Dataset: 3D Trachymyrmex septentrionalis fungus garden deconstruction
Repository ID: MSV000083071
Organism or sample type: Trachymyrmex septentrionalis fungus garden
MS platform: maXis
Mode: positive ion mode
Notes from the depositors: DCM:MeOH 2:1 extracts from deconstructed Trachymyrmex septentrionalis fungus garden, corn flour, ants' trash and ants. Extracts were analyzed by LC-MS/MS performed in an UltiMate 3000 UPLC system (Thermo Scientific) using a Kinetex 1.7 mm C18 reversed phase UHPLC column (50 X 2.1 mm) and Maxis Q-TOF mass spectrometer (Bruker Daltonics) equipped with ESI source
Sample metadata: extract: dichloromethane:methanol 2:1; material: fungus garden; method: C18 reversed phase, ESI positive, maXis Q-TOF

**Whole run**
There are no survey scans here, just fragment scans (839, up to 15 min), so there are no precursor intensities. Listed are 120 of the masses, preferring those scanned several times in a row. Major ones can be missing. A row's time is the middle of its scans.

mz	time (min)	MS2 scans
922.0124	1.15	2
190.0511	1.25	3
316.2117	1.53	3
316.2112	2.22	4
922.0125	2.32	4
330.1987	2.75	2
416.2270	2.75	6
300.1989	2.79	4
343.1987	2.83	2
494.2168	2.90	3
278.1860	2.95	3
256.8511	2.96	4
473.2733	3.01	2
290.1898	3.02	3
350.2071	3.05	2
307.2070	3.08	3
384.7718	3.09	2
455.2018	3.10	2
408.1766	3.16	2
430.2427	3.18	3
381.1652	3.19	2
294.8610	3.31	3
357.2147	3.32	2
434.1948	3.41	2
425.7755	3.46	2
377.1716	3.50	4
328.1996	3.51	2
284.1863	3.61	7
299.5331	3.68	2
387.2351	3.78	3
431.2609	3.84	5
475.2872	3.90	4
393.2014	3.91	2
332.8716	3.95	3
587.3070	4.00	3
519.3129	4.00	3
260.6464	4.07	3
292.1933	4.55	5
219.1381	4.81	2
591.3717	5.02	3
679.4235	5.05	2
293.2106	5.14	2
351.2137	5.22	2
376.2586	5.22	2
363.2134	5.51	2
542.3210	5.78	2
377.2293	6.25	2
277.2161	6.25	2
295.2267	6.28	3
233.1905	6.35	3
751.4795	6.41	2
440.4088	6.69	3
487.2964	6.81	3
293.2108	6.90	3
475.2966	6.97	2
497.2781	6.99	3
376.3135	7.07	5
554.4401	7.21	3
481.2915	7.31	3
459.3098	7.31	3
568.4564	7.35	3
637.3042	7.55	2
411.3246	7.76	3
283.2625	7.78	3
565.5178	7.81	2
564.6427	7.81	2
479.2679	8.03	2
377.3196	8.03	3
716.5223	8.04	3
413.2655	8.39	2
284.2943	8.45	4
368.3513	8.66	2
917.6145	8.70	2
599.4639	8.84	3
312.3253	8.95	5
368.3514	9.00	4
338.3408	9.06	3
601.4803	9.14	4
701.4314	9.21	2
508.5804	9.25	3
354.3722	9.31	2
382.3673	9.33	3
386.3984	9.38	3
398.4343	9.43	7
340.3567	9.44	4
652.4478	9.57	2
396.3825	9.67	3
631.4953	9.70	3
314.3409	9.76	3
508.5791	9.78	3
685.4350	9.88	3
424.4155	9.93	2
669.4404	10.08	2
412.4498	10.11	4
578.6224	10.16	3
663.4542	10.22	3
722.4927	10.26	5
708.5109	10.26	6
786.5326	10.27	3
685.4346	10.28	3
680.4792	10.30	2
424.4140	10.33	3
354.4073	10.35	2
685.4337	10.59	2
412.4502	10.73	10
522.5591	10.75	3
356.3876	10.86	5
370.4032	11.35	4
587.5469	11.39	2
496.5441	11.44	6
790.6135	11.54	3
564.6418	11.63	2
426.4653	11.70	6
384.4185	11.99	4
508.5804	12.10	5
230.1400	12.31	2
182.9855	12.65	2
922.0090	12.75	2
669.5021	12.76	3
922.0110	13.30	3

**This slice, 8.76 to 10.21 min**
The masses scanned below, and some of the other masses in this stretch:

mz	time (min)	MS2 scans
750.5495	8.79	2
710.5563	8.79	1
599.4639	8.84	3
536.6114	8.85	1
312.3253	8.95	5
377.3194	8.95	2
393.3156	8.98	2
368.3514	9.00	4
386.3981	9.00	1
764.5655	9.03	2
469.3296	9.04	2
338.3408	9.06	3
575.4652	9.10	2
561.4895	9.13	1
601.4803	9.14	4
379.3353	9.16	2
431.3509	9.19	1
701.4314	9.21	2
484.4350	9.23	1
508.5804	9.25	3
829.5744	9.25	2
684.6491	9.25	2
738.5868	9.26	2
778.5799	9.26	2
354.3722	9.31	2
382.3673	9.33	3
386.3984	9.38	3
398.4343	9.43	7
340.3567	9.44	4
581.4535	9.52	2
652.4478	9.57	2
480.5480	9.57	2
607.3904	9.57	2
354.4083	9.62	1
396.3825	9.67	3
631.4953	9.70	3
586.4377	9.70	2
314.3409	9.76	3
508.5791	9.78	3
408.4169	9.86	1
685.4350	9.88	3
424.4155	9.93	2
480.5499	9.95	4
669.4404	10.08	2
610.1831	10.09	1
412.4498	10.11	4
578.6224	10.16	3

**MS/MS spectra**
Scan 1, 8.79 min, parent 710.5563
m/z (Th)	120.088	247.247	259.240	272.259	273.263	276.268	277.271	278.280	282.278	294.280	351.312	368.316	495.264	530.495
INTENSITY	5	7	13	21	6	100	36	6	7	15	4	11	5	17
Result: The ion is C41H76NO8+. Estimated probability 0.96. Likely class: Sphingolipids. This scan alone may not settle the call.
Peaks:
  272.259 = C16H34NO2+
  276.268 = C19H34N+
  294.280 = C19H36NO+
  368.316 = C22H42NO3+
  530.495 = C35H64NO2+

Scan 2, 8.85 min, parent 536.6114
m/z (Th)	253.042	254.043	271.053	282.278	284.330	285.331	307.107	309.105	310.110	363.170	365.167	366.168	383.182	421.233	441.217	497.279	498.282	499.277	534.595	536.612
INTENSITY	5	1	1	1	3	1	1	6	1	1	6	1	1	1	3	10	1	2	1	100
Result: Best ion formula, uncertain: C37H78N+. This scan alone may not settle the call.

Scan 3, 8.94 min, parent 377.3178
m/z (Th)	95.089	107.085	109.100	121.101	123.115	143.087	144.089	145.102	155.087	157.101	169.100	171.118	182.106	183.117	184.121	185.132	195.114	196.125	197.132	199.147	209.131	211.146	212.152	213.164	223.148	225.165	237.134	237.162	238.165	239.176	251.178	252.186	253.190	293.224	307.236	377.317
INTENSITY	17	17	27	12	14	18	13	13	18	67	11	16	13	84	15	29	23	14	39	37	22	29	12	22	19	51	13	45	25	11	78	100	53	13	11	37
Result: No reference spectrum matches. No confident formula. Fragments with one fitting formula: 171.118 C13H15+, 157.101 C12H13+, 155.087 C12H11+, 145.102 C11H13+, 143.087 C11H11+, 121.101 C9H13+, 107.085 C8H11+.

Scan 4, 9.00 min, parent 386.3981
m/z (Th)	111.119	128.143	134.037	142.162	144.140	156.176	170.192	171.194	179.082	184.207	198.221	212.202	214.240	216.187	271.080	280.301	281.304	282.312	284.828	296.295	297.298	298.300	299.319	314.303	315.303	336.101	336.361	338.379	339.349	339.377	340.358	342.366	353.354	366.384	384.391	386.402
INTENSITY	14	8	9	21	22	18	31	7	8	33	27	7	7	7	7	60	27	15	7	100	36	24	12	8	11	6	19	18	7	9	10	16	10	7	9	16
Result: Best ion formula, uncertain: C24H52NO2+. Much of the strong signal is not assigned to this ion.

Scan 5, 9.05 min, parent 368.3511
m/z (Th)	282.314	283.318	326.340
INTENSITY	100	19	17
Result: The ion is C23H46NO2+. This scan alone may not settle the call.

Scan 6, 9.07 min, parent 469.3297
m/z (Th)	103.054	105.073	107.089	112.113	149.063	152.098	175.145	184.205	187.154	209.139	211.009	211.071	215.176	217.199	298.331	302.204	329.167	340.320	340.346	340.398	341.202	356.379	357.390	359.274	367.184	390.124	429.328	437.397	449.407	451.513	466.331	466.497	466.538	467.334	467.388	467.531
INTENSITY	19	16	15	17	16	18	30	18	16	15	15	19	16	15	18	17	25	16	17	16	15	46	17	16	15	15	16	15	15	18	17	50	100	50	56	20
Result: Best ion formula, uncertain: C30H45O4+. This scan alone may not settle the call. Much of the strong signal is not assigned to this ion.

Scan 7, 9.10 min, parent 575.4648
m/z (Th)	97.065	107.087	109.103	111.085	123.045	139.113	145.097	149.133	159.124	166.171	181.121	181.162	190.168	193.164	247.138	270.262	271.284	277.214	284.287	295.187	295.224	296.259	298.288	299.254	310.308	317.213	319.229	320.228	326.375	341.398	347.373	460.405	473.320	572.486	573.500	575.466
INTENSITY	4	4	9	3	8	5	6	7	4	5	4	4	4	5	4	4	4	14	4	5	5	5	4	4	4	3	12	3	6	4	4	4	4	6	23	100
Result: Best ion formula, uncertain: C36H63O5+. This scan alone may not settle the call.

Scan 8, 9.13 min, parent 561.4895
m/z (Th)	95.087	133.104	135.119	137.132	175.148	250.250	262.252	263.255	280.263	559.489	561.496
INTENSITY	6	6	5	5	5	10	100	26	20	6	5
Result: Best ion formula, uncertain: C36H65O4+. This spectrum alone may not be enough to confirm it. Much of the strong signal is not assigned to this ion.

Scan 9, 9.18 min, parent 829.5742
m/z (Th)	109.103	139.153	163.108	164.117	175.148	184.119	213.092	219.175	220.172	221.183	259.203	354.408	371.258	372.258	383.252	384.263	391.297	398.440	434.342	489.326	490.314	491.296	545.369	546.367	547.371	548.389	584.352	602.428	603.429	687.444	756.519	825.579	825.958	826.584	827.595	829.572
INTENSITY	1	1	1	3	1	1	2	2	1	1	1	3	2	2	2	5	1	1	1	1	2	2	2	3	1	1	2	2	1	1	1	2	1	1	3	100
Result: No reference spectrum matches. No confident formula. Fragments with one fitting formula: 163.108 C6H15N2O3+.

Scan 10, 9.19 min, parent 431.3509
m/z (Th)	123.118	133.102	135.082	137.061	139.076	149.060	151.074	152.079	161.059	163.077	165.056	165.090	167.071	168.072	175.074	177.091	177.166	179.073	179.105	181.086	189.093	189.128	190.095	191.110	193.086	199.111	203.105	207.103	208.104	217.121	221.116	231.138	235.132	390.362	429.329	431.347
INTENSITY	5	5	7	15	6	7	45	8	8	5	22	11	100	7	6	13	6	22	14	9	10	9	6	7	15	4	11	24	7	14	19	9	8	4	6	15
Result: C28H47O3+; most likely C28H46O3 as [M+H]+. No structure assigned. Estimated probability 0.70.
Possible structures for C28H46O3 [M+H]+ (probability):
  CC1=C(C)C2=C(CCC(C)(CCCC(C)CCCC(C)CCCC(C)C)O2)C(=O)C1=O 0.11
  CC(=CCC1=C(O)C(C)=C(C)C(=O)C1=O)CCCC(C)CCCC(C)CCCC(C)C 0.06
  Cc1c(O)cc2c(c1C)OC(C)(CCCC(C)CCCC(C)CCCC(C)C)CC2=O 0.05
  Cc1c(O)cc2c(c1C=O)OC(C)(CCCC(C)CCCC(C)CCCC(C)C)CC2 0.03
  something else 0.75
Peaks:
  123.118 = C9H15+
  133.102 = C10H13+
  135.082 = C9H11O+
  139.076 = C8H11O2+
  149.060 = C9H9O2+
  163.077 = C10H11O2+
  165.056 = C9H9O3+
  167.071 = C9H11O3+
  177.091 = C11H13O2+
  181.086 = C10H13O3+
  189.093 = C12H13O2+
  189.128 = C13H17O+
  193.086 = C11H13O3+
  207.103 = C12H15O3+
  231.138 = C15H19O2+
  235.132 = C14H19O3+

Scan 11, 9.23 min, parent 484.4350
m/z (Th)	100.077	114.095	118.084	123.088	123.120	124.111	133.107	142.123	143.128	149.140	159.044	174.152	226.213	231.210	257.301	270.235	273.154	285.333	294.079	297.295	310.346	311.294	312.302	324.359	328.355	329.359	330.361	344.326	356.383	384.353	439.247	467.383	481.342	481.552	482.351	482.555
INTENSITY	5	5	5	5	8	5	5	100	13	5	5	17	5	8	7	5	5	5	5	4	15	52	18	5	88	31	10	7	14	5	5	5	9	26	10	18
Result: Best ion formula, uncertain: C29H58NO4+. This scan alone may not settle the call.

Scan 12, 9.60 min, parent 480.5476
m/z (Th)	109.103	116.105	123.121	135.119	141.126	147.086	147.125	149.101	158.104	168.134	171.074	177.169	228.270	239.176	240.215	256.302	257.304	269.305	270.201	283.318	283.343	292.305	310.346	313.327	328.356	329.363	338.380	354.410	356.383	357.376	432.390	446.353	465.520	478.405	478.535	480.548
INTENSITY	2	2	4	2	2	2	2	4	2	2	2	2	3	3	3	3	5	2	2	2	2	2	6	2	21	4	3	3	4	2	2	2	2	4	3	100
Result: Best ion formula, uncertain: C33H70N+. This scan alone may not settle the call.

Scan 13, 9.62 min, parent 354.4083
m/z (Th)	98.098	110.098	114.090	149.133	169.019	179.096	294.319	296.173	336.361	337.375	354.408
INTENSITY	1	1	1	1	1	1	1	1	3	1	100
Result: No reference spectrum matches. No confident formula. Fragments with one fitting formula: 149.133 C11H17+, 110.098 C7H12N+.

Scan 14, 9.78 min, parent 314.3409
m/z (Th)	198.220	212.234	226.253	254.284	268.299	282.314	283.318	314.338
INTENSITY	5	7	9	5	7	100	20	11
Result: Best ion formula, uncertain: C20H44NO+. This scan alone may not settle the call.

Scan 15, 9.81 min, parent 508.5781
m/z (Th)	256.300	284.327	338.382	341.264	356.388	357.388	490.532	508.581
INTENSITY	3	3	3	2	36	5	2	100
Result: The ion is C35H74N+. This scan alone may not settle the call.

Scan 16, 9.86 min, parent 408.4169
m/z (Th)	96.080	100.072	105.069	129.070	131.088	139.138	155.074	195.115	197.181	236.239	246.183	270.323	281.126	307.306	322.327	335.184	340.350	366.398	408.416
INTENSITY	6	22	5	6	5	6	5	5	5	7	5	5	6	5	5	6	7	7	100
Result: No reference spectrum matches. No confident formula. Fragments with one fitting formula: 129.070 C10H9+, 96.080 C6H10N+.

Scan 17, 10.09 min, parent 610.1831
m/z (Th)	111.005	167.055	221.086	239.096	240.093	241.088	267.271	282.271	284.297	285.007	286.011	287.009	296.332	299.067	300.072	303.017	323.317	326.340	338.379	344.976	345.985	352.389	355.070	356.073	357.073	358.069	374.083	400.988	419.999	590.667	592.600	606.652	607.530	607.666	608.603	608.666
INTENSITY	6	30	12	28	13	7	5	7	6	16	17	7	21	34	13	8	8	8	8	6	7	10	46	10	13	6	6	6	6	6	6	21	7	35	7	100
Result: Likely siloxane background ion. This scan alone may not settle the call. Estimated probability 0.93.

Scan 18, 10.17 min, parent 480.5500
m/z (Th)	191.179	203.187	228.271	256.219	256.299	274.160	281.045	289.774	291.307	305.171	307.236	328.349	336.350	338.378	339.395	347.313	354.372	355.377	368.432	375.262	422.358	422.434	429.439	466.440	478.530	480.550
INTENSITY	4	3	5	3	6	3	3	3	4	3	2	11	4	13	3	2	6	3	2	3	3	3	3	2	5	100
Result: Best ion formula, uncertain: C33H70N+.

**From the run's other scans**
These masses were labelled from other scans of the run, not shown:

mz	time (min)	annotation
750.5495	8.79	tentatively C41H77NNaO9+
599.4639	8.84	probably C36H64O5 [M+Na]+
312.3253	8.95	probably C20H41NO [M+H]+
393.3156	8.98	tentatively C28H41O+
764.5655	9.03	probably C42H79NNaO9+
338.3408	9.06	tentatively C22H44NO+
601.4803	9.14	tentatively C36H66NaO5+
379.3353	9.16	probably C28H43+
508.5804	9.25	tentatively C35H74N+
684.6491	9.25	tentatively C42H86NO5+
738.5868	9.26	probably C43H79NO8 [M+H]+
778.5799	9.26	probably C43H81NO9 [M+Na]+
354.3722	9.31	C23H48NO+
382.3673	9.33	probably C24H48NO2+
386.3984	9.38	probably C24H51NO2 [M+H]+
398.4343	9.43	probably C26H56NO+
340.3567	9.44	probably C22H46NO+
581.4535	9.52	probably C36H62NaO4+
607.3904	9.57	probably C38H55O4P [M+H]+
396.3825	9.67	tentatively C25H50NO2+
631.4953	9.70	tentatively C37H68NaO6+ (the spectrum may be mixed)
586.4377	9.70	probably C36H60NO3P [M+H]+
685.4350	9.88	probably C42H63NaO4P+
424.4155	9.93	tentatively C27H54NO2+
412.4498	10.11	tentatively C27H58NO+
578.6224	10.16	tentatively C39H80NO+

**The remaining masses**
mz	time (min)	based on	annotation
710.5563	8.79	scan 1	probably C41H76NO8+
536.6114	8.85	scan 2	tentatively C37H78N+
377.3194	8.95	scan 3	not assigned
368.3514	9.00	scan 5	probably C23H46NO2+
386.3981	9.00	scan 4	tentatively C24H52NO2+ (the spectrum may be mixed)
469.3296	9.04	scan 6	tentatively C30H45O4+ (the spectrum may be mixed)
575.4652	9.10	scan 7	tentatively C36H63O5+
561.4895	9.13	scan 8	tentatively C36H65O4+ (the spectrum may be mixed)
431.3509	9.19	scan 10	probably C28H46O3 [M+H]+
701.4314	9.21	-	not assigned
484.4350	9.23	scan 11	tentatively C29H58NO4+
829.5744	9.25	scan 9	not assigned
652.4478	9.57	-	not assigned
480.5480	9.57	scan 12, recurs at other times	tentatively C33H70N+ (perhaps background, or a peak's tail)
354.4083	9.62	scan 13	not assigned
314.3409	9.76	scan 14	tentatively C20H44NO+
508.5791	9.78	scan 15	probably C35H74N+
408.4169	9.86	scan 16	not assigned
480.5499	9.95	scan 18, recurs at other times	tentatively C33H70N+ (perhaps background, or a peak's tail)
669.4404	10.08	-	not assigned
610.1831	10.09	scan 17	probably a siloxane background ion